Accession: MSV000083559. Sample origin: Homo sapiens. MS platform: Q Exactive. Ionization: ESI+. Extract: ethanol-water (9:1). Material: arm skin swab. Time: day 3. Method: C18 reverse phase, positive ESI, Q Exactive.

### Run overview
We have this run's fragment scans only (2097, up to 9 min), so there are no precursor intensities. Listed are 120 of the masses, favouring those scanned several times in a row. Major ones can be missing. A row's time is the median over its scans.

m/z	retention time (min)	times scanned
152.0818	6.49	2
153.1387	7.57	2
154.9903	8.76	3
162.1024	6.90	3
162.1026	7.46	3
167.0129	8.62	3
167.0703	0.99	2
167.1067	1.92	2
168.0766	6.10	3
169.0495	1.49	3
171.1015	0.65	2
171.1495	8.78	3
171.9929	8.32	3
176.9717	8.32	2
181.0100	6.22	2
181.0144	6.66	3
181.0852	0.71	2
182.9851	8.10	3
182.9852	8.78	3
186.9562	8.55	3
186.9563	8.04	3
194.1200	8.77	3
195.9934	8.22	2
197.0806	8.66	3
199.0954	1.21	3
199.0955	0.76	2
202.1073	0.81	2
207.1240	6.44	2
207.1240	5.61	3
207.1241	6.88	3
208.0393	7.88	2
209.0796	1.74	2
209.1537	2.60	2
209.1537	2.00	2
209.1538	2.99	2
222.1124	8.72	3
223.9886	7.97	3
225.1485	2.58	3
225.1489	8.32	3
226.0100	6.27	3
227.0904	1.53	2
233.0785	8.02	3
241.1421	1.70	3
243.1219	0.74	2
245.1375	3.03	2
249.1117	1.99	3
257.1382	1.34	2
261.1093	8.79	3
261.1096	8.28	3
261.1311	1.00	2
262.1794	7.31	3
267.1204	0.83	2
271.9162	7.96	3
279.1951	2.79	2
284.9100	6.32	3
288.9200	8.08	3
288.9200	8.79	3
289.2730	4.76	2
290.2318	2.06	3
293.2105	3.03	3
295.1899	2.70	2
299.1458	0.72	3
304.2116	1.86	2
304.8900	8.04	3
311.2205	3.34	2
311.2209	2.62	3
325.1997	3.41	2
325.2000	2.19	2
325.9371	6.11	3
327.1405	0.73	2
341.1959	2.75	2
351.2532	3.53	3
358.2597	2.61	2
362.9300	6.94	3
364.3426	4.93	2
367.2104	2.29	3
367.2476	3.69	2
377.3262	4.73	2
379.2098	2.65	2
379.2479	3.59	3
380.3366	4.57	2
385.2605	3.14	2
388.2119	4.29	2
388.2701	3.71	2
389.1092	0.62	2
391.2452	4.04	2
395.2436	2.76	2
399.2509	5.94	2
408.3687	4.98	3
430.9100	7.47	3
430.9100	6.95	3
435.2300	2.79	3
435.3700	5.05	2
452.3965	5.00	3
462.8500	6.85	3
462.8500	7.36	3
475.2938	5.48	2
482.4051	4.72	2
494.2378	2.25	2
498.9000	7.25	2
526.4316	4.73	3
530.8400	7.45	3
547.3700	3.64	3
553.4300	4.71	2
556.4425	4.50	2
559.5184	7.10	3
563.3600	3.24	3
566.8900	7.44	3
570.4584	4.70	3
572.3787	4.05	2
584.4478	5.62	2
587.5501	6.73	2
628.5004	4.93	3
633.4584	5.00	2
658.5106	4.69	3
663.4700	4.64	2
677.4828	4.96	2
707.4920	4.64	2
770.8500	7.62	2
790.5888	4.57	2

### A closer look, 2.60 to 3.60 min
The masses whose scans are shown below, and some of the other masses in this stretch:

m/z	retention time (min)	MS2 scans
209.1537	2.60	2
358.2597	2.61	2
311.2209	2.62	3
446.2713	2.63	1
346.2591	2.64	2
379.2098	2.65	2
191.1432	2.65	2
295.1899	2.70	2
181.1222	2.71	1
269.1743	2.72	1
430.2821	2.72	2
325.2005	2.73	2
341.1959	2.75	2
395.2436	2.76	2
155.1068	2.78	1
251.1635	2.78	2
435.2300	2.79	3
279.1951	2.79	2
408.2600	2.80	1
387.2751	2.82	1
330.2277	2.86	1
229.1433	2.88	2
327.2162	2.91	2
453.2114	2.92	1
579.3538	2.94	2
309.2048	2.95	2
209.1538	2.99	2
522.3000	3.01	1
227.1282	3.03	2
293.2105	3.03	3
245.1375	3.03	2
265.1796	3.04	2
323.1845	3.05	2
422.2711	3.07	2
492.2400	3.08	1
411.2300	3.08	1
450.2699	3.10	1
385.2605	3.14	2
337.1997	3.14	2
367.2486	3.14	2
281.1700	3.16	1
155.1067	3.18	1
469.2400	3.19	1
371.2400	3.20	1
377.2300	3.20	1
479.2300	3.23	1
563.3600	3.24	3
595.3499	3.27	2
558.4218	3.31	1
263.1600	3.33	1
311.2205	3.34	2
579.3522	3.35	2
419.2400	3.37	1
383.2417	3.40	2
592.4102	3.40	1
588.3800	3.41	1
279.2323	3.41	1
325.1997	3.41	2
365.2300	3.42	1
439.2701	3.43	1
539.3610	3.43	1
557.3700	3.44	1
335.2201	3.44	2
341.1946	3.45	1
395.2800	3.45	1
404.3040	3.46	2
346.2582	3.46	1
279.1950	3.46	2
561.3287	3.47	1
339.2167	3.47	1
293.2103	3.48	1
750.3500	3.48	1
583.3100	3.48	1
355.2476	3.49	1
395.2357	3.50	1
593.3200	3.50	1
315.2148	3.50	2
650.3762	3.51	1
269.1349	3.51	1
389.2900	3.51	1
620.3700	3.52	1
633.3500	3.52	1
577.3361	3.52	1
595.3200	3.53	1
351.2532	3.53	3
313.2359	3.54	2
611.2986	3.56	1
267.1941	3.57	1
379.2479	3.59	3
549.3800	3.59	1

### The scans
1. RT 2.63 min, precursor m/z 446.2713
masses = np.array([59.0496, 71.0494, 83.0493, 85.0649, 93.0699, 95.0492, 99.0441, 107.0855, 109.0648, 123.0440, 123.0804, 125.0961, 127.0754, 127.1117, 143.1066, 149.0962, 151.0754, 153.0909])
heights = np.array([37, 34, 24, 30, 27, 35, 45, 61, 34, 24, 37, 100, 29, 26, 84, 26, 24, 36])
Likely formula C22H36O8 ([M+NH4]+, ion C22H40NO8+). Confidence 0.92.
Fragment ions:
- 59.0496 C3H7O+
- 71.0494 C4H7O+
- 83.0493 C5H7O+
- 85.0649 C5H9O+
- 93.0699 C7H9+
- 95.0492 C6H7O+
- 99.0441 C5H7O2+
- 107.0855 C8H11+
- 109.0648 C7H9O+
- 123.0440 C7H7O2+
- 127.0754 C7H11O2+
- 127.1117 C8H15O+
- 143.1066 C8H15O2+
- 149.0962 C10H13O+
- 151.0754 C9H11O2+
- 153.0909 C9H13O2+
Structure candidates for C22H36O8 [M+NH4]+, most likely first:
- 11% CC1(C)OCC(C2OC(C)(C)OC2C=CC2OC(C)(C)OC2C2COC(C)(C)O2)O1
- 3% CCOC(=O)CC1OC2CC3OC4COC(C)(C)OC4CCC3OC2(C)CC1(C)O
- 86% not listed

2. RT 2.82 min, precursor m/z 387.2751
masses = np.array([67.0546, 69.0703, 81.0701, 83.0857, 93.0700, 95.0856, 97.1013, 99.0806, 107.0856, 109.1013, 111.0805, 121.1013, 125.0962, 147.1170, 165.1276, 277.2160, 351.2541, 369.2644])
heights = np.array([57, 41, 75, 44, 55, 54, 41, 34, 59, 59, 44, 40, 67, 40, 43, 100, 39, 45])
Likely formula C21H38O6 ([M+H]+, ion C21H39O6+). Confidence 0.76.
Fragment ions:
- 67.0546 C5H7+
- 69.0703 C5H9+
- 81.0701 C6H9+
- 83.0857 C6H11+
- 93.0700 C7H9+
- 95.0856 C7H11+
- 97.1013 C7H13+
- 99.0806 C6H11O+
- 107.0856 C8H11+
- 109.1013 C8H13+
- 111.0805 C7H11O+
- 147.1170 C11H15+
- 165.1276 C11H17O+
- 277.2160 C18H29O2+
- 351.2541 C21H35O4+ (loss of 2 H2O)
- 369.2644 C21H37O5+ (loss of H2O)

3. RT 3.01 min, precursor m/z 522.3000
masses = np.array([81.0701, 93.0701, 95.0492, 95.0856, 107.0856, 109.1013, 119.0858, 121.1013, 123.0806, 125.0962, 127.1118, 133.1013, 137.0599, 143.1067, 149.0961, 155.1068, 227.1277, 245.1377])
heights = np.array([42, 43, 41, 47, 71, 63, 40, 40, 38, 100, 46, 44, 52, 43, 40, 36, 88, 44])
By mass alone: 119.0858 C9H11+, 109.1013 C8H13+, 107.0856 C8H11+, 95.0856 C7H11+, 93.0701 C7H9+, 81.0701 C6H9+.

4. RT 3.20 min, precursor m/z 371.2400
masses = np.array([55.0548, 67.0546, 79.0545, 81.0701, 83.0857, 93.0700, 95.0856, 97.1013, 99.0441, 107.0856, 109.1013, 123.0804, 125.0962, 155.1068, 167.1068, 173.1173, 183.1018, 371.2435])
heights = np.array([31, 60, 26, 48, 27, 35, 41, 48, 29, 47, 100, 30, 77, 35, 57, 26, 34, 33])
Ion formula C20H35O6+; adduct and structure open. Another ion of the same compound would help confirm this. Confidence 0.95.
Fragment ions:
- 55.0548 C4H7+
- 67.0546 C5H7+
- 79.0545 C6H7+
- 81.0701 C6H9+
- 83.0857 C6H11+
- 93.0700 C7H9+
- 95.0856 C7H11+
- 97.1013 C7H13+
- 99.0441 C5H7O2+
- 107.0856 C8H11+
- 109.1013 C8H13+
- 155.1068 C9H15O2+
- 167.1068 C10H15O2+
- 173.1173 C9H17O3+ (loss of C11H18O3)
- 183.1018 C10H15O3+ (loss of C10H20O3)
- 371.2435 C20H35O6+ (precursor)

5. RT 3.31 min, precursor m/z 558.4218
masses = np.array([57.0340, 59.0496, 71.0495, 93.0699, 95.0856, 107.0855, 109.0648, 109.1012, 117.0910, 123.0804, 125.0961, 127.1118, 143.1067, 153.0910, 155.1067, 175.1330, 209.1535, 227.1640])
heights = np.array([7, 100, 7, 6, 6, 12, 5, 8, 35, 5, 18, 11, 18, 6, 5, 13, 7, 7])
[M+NH4]+ of C27H56O10: PPG (9), CC(O)COC(C)COC(C)COC(C)COC(C)COC(C)COC(C)COC(C)COC(C)CO. Confidence 0.91.
Fragment ions:
- 57.0340 C3H5O+
- 59.0496 C3H7O+
- 71.0495 C4H7O+
- 93.0699 C7H9+
- 95.0856 C7H11+
- 107.0855 C8H11+
- 109.0648 C7H9O+
- 109.1012 C8H13+
- 117.0910 C6H13O2+
- 127.1118 C8H15O+
- 143.1067 C8H15O2+
- 153.0910 C9H13O2+
- 155.1067 C9H15O2+
- 175.1330 C9H19O3+
- 209.1535 C13H21O2+
- 227.1640 C13H23O3+
Structure candidates for C27H56O10 [M+NH4]+, most likely first:
- 91% PPG (9), CC(O)COC(C)COC(C)COC(C)COC(C)COC(C)COC(C)COC(C)COC(C)CO
- 9% not listed

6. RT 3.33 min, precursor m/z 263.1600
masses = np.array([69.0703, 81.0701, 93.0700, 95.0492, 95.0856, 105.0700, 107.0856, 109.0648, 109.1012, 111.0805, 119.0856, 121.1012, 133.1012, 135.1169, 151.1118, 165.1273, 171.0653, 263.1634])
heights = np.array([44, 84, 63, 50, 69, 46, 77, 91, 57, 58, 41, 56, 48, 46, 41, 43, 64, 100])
Ion formula probably C14H24NaO3+. This spectrum alone may not be enough to confirm it. Confidence 0.59.
Fragment ions:
- 69.0703 C5H9+ (loss of C9H15NaO3)
- 81.0701 C6H9+ (loss of C8H15NaO3)
- 93.0700 C7H9+ (loss of C7H15NaO3)
- 95.0492 C6H7O+ (loss of C8H17NaO2)
- 95.0856 C7H11+ (loss of C7H13NaO3)
- 105.0700 C8H9+
- 107.0856 C8H11+ (loss of C6H13NaO3)
- 109.0648 C7H9O+ (loss of C7H15NaO2)
- 109.1012 C8H13+ (loss of C6H11NaO3)
- 111.0805 C7H11O+ (loss of C7H13NaO2)
- 119.0856 C9H11+
- 135.1169 C10H15+ (loss of C4H9NaO3)
- 151.1118 C10H15O+ (loss of C4H9NaO2)
- 165.1273 C11H17O+ (loss of C3H7NaO2)
- 263.1634 C14H24NaO3+ (precursor)

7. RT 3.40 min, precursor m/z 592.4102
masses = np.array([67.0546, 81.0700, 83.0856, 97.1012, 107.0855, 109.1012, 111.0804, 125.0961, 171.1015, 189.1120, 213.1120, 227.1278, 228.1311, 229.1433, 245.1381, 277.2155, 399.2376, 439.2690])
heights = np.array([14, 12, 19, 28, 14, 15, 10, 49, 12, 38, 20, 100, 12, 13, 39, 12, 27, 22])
By mass alone: 109.1012 C8H13+, 107.0855 C8H11+, 97.1012 C7H13+, 83.0856 C6H11+, 81.0700 C6H9+, 67.0546 C5H7+.

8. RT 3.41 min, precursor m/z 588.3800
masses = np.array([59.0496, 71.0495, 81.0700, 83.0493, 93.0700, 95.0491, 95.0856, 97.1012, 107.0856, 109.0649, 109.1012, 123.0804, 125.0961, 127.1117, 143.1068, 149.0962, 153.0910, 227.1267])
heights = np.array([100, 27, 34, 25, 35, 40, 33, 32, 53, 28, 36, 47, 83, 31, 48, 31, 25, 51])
By mass alone: 109.1012 C8H13+, 107.0856 C8H11+, 97.1012 C7H13+, 95.0856 C7H11+, 93.0700 C7H9+, 81.0700 C6H9+, 59.0496 C3H7O+. Formula candidates: C34H55NO5P+ 0.13.

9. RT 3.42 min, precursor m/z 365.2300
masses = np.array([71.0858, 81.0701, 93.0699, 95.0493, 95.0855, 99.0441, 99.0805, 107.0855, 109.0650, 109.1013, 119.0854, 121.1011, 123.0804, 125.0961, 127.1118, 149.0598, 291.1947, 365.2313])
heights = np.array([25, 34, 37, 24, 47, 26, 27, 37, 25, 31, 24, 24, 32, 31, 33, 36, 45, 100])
Ion formula probably C21H33O5+. A better scan would help confirm this. Confidence 0.89.
Fragment ions:
- 71.0858 C5H11+
- 81.0701 C6H9+
- 93.0699 C7H9+
- 95.0493 C6H7O+
- 95.0855 C7H11+
- 99.0441 C5H7O2+
- 99.0805 C6H11O+
- 107.0855 C8H11+
- 109.0650 C7H9O+
- 109.1013 C8H13+
- 119.0854 C9H11+
- 127.1118 C8H15O+
- 149.0598 C9H9O2+
- 291.1947 C18H27O3+ (loss of C3H6O2)
- 365.2313 C21H33O5+ (precursor)

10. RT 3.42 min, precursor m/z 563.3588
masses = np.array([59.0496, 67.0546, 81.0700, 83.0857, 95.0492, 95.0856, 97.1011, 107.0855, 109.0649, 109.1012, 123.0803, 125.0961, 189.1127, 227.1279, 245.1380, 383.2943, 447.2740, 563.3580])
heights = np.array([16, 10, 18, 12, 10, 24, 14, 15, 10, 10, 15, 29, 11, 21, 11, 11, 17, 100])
Mass differences fit C6H12O6 to 383.2943. By mass alone: 109.1012 C8H13+, 107.0855 C8H11+, 97.1011 C7H13+, 95.0856 C7H11+, 83.0857 C6H11+, 81.0700 C6H9+, 67.0546 C5H7+, 59.0496 C3H7O+. Formula candidates: C32H51O8+ 0.36.

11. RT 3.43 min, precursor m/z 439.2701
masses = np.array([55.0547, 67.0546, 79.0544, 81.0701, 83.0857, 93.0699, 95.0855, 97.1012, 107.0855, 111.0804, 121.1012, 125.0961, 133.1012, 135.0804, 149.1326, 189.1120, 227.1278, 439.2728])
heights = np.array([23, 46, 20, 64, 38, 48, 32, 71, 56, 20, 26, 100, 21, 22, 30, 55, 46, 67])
Ion formula probably C24H39O7+. Confidence 0.74.
Fragment ions:
- 55.0547 C4H7+
- 67.0546 C5H7+
- 79.0544 C6H7+
- 81.0701 C6H9+
- 83.0857 C6H11+
- 93.0699 C7H9+
- 95.0855 C7H11+
- 97.1012 C7H13+
- 107.0855 C8H11+
- 111.0804 C7H11O+
- 135.0804 C9H11O+
- 149.1326 C11H17+
- 189.1120 C9H17O4+
- 227.1278 C12H19O4+
- 439.2728 C24H39O7+ (precursor)

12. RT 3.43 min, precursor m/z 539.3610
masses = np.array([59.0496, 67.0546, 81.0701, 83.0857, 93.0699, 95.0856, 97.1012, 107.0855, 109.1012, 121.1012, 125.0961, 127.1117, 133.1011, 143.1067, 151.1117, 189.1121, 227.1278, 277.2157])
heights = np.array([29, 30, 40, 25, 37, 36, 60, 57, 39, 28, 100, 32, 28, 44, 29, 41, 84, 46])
Ion formula probably C30H51O8+. Confidence 0.88.
Fragment ions:
- 59.0496 C3H7O+
- 67.0546 C5H7+
- 81.0701 C6H9+
- 83.0857 C6H11+
- 93.0699 C7H9+
- 95.0856 C7H11+
- 97.1012 C7H13+
- 107.0855 C8H11+
- 109.1012 C8H13+
- 127.1117 C8H15O+
- 143.1067 C8H15O2+
- 151.1117 C10H15O+
- 189.1121 C9H17O4+
- 227.1278 C12H19O4+
- 277.2157 C18H29O2+

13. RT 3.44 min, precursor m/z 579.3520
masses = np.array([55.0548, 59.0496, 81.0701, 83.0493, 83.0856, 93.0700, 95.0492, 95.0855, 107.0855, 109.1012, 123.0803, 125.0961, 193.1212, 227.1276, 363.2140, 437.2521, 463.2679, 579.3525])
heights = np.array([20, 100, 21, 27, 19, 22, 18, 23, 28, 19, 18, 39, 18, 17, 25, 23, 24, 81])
Comes out with scan 5, and together they fit one molecule, C27H56O10, as [M+NH4]+ there and [M+K]+ here. From this scan alone: By mass alone: 109.1012 C8H13+, 107.0855 C8H11+, 95.0855 C7H11+, 93.0700 C7H9+, 83.0856 C6H11+, 81.0701 C6H9+, 59.0496 C3H7O+, 55.0548 C4H7+. Formula candidates: C32H51O9+ 0.31.

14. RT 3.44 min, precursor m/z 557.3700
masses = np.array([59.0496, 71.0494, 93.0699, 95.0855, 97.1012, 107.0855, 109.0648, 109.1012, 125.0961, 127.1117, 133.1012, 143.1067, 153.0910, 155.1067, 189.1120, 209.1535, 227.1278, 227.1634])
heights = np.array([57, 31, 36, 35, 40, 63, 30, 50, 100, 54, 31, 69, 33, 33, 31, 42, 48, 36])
Ion formula probably C30H53O9+. Confidence 0.74.
Fragment ions:
- 59.0496 C3H7O+
- 71.0494 C4H7O+
- 93.0699 C7H9+
- 95.0855 C7H11+
- 97.1012 C7H13+
- 107.0855 C8H11+
- 109.0648 C7H9O+
- 109.1012 C8H13+
- 127.1117 C8H15O+
- 143.1067 C8H15O2+
- 153.0910 C9H13O2+
- 155.1067 C9H15O2+
- 189.1120 C9H17O4+
- 209.1535 C13H21O2+
- 227.1278 C12H19O4+
- 227.1634 C13H23O3+

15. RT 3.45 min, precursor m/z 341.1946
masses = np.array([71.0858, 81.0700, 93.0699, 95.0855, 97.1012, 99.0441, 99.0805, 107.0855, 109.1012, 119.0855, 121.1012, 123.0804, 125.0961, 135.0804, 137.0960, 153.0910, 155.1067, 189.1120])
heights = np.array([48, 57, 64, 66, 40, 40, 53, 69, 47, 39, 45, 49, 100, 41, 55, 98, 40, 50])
Ion formula probably C18H29O6+. A better scan would help confirm this. Confidence 0.89.
Fragment ions:
- 71.0858 C5H11+
- 81.0700 C6H9+
- 93.0699 C7H9+
- 95.0855 C7H11+
- 97.1012 C7H13+
- 99.0441 C5H7O2+
- 99.0805 C6H11O+
- 107.0855 C8H11+
- 109.1012 C8H13+
- 119.0855 C9H11+
- 135.0804 C9H11O+
- 137.0960 C9H13O+
- 153.0910 C9H13O2+ (loss of C9H16O4)
- 155.1067 C9H15O2+ (loss of C9H14O4)
- 189.1120 C9H17O4+ (loss of C9H12O2)

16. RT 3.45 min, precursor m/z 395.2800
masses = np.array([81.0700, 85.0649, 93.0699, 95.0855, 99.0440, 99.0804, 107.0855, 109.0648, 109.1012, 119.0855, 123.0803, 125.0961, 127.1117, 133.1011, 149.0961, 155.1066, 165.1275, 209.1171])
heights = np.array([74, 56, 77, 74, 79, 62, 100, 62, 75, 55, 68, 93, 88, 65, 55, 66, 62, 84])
Ion formula C23H39O5+; adduct and structure open. A better scan would help confirm this. Confidence 0.93.
Fragment ions:
- 81.0700 C6H9+
- 85.0649 C5H9O+
- 93.0699 C7H9+
- 95.0855 C7H11+
- 99.0440 C5H7O2+
- 99.0804 C6H11O+
- 107.0855 C8H11+
- 109.0648 C7H9O+
- 109.1012 C8H13+
- 119.0855 C9H11+
- 127.1117 C8H15O+
- 149.0961 C10H13O+
- 155.1066 C9H15O2+
- 165.1275 C11H17O+
- 209.1171 C12H17O3+ (loss of C11H22O2)

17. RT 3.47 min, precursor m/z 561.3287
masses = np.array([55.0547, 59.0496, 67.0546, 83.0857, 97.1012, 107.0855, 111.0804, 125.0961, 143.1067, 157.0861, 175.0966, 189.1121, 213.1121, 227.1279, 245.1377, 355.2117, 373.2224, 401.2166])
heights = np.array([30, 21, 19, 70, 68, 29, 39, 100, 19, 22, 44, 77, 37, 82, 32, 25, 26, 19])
Ion formula probably C28H49O11+.
Fragment ions:
- 55.0547 C4H7+
- 59.0496 C3H7O+
- 67.0546 C5H7+
- 83.0857 C6H11+
- 97.1012 C7H13+
- 107.0855 C8H11+
- 111.0804 C7H11O+
- 143.1067 C8H15O2+
- 157.0861 C8H13O3+
- 175.0966 C8H15O4+
- 189.1121 C9H17O4+
- 213.1121 C11H17O4+
- 227.1279 C12H19O4+
- 245.1377 C12H21O5+
- 355.2117 C19H31O6+
- 373.2224 C19H33O7+ (loss of C9H16O4)
- 401.2166 C20H33O8+ (loss of C8H16O3)

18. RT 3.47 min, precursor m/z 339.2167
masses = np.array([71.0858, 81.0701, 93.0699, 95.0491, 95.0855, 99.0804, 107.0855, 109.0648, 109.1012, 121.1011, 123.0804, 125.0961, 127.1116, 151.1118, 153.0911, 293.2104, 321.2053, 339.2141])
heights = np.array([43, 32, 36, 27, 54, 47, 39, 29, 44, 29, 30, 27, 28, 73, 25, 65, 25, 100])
Ion formula C19H31O5+; adduct and structure open. A better scan would help confirm this. Confidence 0.92.
Fragment ions:
- 71.0858 C5H11+
- 81.0701 C6H9+
- 93.0699 C7H9+
- 95.0491 C6H7O+
- 95.0855 C7H11+
- 99.0804 C6H11O+
- 107.0855 C8H11+
- 109.0648 C7H9O+
- 109.1012 C8H13+
- 127.1116 C8H15O+
- 151.1118 C10H15O+ (loss of C9H16O4)
- 153.0911 C9H13O2+ (loss of C10H18O3)
- 293.2104 C18H29O3+ (loss of CH2O2)
- 321.2053 C19H29O4+ (loss of H2O)
- 339.2141 C19H31O5+ (precursor)

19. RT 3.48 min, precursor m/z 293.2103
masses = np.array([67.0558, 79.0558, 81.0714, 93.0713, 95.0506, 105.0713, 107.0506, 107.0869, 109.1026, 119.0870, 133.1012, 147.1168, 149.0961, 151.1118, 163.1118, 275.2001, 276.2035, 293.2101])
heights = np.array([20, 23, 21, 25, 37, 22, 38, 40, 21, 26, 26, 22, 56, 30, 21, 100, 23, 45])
Ion formula C18H29O3+; adduct and structure open. A better scan would help confirm this. Confidence 0.97.
Fragment ions:
- 147.1168 C11H15+ (loss of C7H14O3)
- 149.0961 C10H13O+ (loss of C8H16O2)
- 151.1118 C10H15O+ (loss of C8H14O2)
- 163.1118 C11H15O+ (loss of C7H14O2)
- 275.2001 C18H27O2+ (loss of H2O)
- 293.2101 C18H29O3+ (precursor)

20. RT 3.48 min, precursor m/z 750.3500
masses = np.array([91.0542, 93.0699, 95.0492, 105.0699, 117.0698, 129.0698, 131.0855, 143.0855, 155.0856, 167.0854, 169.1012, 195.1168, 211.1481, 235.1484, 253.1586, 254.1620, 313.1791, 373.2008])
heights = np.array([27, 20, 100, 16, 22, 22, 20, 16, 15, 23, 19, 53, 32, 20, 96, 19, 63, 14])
Likely formula C34H52O17 ([M+NH4]+, ion C34H56NO17+). Confidence 0.75.
Fragment ions:
- 91.0542 C7H7+
- 93.0699 C7H9+
- 95.0492 C6H7O+
- 105.0699 C8H9+
- 117.0698 C9H9+
- 129.0698 C10H9+
- 131.0855 C10H11+
- 143.0855 C11H11+
- 155.0856 C12H11+
- 167.0854 C13H11+
- 169.1012 C13H13+
- 195.1168 C15H15+
- 211.1481 C16H19+
- 235.1484 C18H19+
- 253.1586 C18H21O+
- 313.1791 C20H25O3+
- 373.2008 C22H29O5+

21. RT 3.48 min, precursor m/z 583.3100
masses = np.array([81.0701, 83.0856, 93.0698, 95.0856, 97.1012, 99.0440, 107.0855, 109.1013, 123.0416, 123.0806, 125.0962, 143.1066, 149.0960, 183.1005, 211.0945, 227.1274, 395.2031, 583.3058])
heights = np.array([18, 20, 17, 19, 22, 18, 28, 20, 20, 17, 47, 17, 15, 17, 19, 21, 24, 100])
Ion formula probably C28H48NaO11+.
Fragment ions:
- 81.0701 C6H9+
- 83.0856 C6H11+
- 93.0698 C7H9+
- 95.0856 C7H11+
- 97.1012 C7H13+
- 99.0440 C5H7O2+
- 107.0855 C8H11+
- 109.1013 C8H13+
- 123.0416 C5H8NaO2+
- 143.1066 C8H15O2+
- 149.0960 C10H13O+
- 211.0945 C9H16NaO4+
- 227.1274 C12H19O4+
- 395.2031 C19H32NaO7+ (loss of C9H16O4)
- 583.3058 C28H48NaO11+ (precursor)

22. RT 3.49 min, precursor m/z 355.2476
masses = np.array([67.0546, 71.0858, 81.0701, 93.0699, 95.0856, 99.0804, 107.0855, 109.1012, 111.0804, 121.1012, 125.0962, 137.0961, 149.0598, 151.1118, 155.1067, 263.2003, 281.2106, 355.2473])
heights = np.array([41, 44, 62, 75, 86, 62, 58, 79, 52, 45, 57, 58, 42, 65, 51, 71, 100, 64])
Ion formula probably C20H35O5+. Confidence 0.79.
Fragment ions:
- 67.0546 C5H7+
- 71.0858 C5H11+
- 81.0701 C6H9+
- 93.0699 C7H9+
- 95.0856 C7H11+
- 99.0804 C6H11O+
- 107.0855 C8H11+
- 109.1012 C8H13+
- 111.0804 C7H11O+
- 137.0961 C9H13O+
- 149.0598 C9H9O2+
- 151.1118 C10H15O+
- 155.1067 C9H15O2+
- 263.2003 C17H27O2+ (loss of C3H8O3)
- 281.2106 C17H29O3+ (loss of C3H6O2)
- 355.2473 C20H35O5+ (precursor)

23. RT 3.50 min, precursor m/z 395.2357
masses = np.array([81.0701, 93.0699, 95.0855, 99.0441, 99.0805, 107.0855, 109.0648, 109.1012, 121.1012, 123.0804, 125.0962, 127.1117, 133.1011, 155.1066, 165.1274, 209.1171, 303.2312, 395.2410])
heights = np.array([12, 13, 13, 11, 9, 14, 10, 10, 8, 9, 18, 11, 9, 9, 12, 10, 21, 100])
By mass alone: 109.1012 C8H13+, 107.0855 C8H11+, 95.0855 C7H11+, 93.0699 C7H9+, 81.0701 C6H9+. Formula candidates: C22H36O4P+ 0.28.

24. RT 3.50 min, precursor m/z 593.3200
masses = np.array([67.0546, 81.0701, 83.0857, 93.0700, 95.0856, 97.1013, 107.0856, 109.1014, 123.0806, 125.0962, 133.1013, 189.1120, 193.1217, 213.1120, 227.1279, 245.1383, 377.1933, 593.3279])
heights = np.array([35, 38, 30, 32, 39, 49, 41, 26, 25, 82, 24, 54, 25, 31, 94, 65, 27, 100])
By mass alone: 109.1014 C8H13+, 107.0856 C8H11+, 97.1013 C7H13+, 95.0856 C7H11+, 93.0700 C7H9+, 83.0857 C6H11+, 81.0701 C6H9+, 67.0546 C5H7+.

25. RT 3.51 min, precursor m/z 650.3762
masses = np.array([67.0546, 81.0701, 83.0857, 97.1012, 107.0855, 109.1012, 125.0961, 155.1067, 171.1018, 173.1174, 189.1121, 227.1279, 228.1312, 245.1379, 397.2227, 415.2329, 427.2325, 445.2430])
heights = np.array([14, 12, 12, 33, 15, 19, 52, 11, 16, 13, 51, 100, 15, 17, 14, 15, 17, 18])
Ion formula probably C31H56NO13+.
Fragment ions:
- 67.0546 C5H7+
- 81.0701 C6H9+
- 83.0857 C6H11+
- 97.1012 C7H13+
- 107.0855 C8H11+
- 109.1012 C8H13+
- 155.1067 C9H15O2+
- 171.1018 C9H15O3+
- 173.1174 C9H17O3+
- 189.1121 C9H17O4+
- 227.1279 C12H19O4+
- 245.1379 C12H21O5+
- 397.2227 C21H33O7+
- 415.2329 C21H35O8+
- 427.2325 C22H35O8+
- 445.2430 C22H37O9+

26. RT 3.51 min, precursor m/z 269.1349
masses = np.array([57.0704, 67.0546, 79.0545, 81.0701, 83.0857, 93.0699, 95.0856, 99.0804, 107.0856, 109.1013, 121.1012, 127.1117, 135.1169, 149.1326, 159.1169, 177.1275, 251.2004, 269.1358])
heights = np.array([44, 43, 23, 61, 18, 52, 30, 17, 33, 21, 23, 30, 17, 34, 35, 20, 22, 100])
Ion formula probably C12H22NaO5+. Confidence 0.59.
Fragment ions:
- 57.0704 C4H9+
- 67.0546 C5H7+
- 79.0545 C6H7+
- 81.0701 C6H9+ (loss of C6H13NaO5)
- 83.0857 C6H11+ (loss of C6H11NaO5)
- 93.0699 C7H9+
- 95.0856 C7H11+ (loss of C5H11NaO5)
- 99.0804 C6H11O+ (loss of C6H11NaO4)
- 107.0856 C8H11+
- 109.1013 C8H13+ (loss of C4H9NaO5)
- 127.1117 C8H15O+ (loss of C4H7NaO4)
- 135.1169 C10H15+
- 149.1326 C11H17+
- 177.1275 C12H17O+
- 269.1358 C12H22NaO5+ (precursor)

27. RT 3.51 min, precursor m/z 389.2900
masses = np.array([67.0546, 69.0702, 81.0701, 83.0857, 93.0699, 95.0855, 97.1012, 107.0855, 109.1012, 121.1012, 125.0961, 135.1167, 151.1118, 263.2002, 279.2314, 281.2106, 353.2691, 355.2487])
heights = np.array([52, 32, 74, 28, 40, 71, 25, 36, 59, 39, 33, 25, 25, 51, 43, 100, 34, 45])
Likely formula C21H40O6 ([M+H]+, ion C21H41O6+). A better scan would help confirm this. Confidence 0.87.
Fragment ions:
- 67.0546 C5H7+
- 69.0702 C5H9+
- 81.0701 C6H9+
- 83.0857 C6H11+
- 93.0699 C7H9+
- 95.0855 C7H11+
- 97.1012 C7H13+
- 107.0855 C8H11+
- 109.1012 C8H13+
- 135.1167 C10H15+
- 151.1118 C10H15O+
- 279.2314 C18H31O2+
- 353.2691 C21H37O4+ (loss of 2 H2O)
- 355.2487 C20H35O5+

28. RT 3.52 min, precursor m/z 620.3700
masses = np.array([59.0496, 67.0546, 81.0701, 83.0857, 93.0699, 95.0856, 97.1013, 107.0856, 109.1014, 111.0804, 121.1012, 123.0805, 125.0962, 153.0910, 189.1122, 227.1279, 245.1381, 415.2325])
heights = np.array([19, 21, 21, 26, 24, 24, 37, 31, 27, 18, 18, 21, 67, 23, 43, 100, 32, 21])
By mass alone: 109.1014 C8H13+, 107.0856 C8H11+, 97.1013 C7H13+, 95.0856 C7H11+, 93.0699 C7H9+, 83.0857 C6H11+, 81.0701 C6H9+, 67.0546 C5H7+, 59.0496 C3H7O+. Formula candidates: C34H55NO7P+ 0.25.

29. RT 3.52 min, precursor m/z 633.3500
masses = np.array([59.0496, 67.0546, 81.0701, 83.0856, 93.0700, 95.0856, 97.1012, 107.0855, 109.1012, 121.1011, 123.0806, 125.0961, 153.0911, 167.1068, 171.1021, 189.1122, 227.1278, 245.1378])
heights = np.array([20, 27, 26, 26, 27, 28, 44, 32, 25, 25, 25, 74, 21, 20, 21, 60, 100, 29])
Ion formula probably C31H53O13+. Another ion of the same compound would help confirm this. Confidence 0.57.
Fragment ions:
- 59.0496 C3H7O+
- 67.0546 C5H7+
- 81.0701 C6H9+
- 83.0856 C6H11+
- 93.0700 C7H9+
- 95.0856 C7H11+
- 97.1012 C7H13+
- 107.0855 C8H11+
- 109.1012 C8H13+
- 153.0911 C9H13O2+
- 167.1068 C10H15O2+
- 171.1021 C9H15O3+
- 189.1122 C9H17O4+
- 227.1278 C12H19O4+
- 245.1378 C12H21O5+

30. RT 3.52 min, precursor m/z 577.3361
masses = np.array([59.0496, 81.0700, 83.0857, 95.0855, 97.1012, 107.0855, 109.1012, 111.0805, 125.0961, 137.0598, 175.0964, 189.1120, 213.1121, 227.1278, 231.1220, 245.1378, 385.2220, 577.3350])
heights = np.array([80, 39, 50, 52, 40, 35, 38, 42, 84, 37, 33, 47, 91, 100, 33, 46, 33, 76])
Ion formula probably C30H50NaO9+. Another ion of the same compound would help confirm this. Confidence 0.58.
Fragment ions:
- 59.0496 C3H7O+
- 81.0700 C6H9+
- 83.0857 C6H11+
- 95.0855 C7H11+
- 97.1012 C7H13+
- 107.0855 C8H11+
- 109.1012 C8H13+
- 111.0805 C7H11O+
- 137.0598 C8H9O2+
- 175.0964 C8H15O4+
- 189.1120 C9H17O4+
- 213.1121 C11H17O4+
- 227.1278 C12H19O4+
- 577.3350 C30H50NaO9+ (precursor)

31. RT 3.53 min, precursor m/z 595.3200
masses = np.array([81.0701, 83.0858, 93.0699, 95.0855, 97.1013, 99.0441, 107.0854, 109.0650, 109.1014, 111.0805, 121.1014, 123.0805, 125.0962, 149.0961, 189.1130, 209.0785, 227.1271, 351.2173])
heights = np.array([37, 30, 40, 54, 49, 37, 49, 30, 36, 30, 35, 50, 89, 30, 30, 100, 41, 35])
By mass alone: 109.1014 C8H13+, 107.0854 C8H11+, 97.1013 C7H13+, 95.0855 C7H11+, 93.0699 C7H9+, 83.0858 C6H11+, 81.0701 C6H9+.

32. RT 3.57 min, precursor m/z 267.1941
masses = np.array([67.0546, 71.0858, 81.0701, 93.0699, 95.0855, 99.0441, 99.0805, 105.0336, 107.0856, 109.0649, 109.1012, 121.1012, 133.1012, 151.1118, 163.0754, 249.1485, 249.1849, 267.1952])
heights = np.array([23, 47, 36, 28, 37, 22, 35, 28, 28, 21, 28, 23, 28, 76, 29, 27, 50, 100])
Level 3: related to FA 18:3;O, with -C2H4 (-28.0313 Da). Likely C16H26O3, observed as [M+H]+. The formula is firmer than the structure.
Fragment ions:
- 67.0546 C5H7+
- 71.0858 C5H11+ (loss of C11H16O3)
- 81.0701 C6H9+ (loss of C10H18O3)
- 93.0699 C7H9+ (loss of C9H18O3)
- 95.0855 C7H11+ (loss of C9H16O3)
- 99.0805 C6H11O+ (loss of C10H16O2)
- 107.0856 C8H11+ (loss of C8H16O3)
- 109.0649 C7H9O+ (loss of C9H18O2)
- 109.1012 C8H13+ (loss of C8H14O3)
- 151.1118 C10H15O+ (loss of C6H12O2)
- 249.1849 C16H25O2+ (loss of H2O)
- 267.1952 C16H27O3+ (precursor)

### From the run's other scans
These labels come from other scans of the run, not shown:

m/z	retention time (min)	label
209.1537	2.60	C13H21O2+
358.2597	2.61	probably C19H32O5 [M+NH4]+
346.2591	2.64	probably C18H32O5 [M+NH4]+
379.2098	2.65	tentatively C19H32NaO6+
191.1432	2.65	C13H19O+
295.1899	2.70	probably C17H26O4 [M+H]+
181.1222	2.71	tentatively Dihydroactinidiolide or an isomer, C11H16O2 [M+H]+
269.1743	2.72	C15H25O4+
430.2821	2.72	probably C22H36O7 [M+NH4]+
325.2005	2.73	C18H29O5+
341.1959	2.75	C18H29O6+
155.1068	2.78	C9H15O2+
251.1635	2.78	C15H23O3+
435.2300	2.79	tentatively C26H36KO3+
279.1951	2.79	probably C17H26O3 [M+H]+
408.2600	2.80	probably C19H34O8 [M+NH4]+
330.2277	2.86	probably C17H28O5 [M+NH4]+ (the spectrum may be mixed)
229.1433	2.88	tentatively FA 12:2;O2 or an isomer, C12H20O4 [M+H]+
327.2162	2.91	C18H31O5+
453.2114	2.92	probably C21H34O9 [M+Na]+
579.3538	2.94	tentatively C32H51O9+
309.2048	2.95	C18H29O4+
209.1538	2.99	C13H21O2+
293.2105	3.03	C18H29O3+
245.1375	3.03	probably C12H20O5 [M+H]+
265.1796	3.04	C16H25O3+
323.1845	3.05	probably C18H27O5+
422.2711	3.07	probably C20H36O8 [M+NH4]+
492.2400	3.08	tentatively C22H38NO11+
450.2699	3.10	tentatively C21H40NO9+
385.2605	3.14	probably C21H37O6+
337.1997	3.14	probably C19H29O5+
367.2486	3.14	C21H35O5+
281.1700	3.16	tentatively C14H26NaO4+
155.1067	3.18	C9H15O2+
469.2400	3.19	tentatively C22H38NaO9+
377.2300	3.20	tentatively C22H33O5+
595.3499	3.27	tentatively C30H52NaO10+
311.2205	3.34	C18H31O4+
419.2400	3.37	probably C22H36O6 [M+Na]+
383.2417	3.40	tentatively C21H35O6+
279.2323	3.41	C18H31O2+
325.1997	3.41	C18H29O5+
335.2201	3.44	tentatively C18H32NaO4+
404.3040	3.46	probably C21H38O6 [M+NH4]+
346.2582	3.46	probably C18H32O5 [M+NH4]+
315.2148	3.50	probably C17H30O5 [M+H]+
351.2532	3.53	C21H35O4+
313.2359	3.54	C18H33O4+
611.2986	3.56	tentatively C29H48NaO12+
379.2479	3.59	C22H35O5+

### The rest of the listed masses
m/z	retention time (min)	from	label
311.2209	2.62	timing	probably [M+H-H2O]+ of the molecule that gives 346.2591 (C18H32O5)
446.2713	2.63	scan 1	probably C22H36O8 [M+NH4]+
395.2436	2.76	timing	probably [M+H-H2O]+ of the molecule that gives 430.2821 (C22H36O7)
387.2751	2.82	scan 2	probably C21H38O6 [M+H]+
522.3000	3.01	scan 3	unknown
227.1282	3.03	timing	probably [M+H-H2O]+ of the molecule that gives 245.1375 (C12H20O5)
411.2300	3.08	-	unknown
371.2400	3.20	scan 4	probably C20H35O6+
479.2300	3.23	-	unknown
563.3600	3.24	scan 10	unknown
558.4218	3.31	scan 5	PPG (9), C27H56O10 [M+NH4]+, usually a lab contaminant
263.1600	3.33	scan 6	tentatively C14H24NaO3+
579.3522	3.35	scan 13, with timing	probably [M+K]+ of the molecule that gives 558.4218 (PPG (9)), usually a lab contaminant
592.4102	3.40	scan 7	unknown
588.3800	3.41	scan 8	unknown
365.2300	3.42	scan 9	tentatively C21H33O5+
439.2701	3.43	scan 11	tentatively C24H39O7+
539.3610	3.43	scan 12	tentatively C30H51O8+
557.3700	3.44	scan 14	tentatively C30H53O9+
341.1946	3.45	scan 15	tentatively C18H29O6+
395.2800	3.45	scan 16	probably C23H39O5+
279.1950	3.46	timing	probably [M+H-2H2O]+ of the molecule that gives 315.2148 (C17H30O5)
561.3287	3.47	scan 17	tentatively C28H49O11+
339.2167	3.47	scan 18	probably C19H31O5+
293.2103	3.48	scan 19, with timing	probably [M+H-2H2O]+ of the molecule that gives 346.2582 (C18H32O5)
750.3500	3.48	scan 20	probably C34H52O17 [M+NH4]+
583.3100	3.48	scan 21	tentatively C28H48NaO11+
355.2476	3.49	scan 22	tentatively C20H35O5+
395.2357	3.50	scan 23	unknown
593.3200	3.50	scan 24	unknown
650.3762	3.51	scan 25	tentatively C31H56NO13+
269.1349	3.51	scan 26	tentatively C12H22NaO5+
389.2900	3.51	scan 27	probably C21H40O6 [M+H]+
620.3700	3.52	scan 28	unknown
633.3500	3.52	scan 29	tentatively C31H53O13+
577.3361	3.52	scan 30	tentatively C30H50NaO9+
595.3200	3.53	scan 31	unknown
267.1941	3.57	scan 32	probably C16H26O3 [M+H]+
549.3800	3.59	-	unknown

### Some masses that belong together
- At 2.64 min, 2 masses probably come from one molecule, C18H32O5: 346.2591 [M+NH4]+ and 311.2209 [M+H-H2O]+.
- At 2.72 min, 2 masses probably come from one molecule, C22H36O7: 430.2821 [M+NH4]+ and 395.2436 [M+H-H2O]+.
- At 3.03 min, 2 masses probably come from one molecule, C12H20O5: 245.1375 [M+H]+ and 227.1282 [M+H-H2O]+.
- At 3.31 min, 2 masses probably come from one molecule, PPG (9) (C27H56O10), usually a lab contaminant: 558.4218 [M+NH4]+ and 579.3522 [M+K]+.
- At 3.46 min, 2 masses probably come from one molecule, C18H32O5: 346.2582 [M+NH4]+ and 293.2103 [M+H-2H2O]+.
- At 3.50 min, 2 masses probably come from one molecule, C17H30O5: 315.2148 [M+H]+ and 279.1950 [M+H-2H2O]+.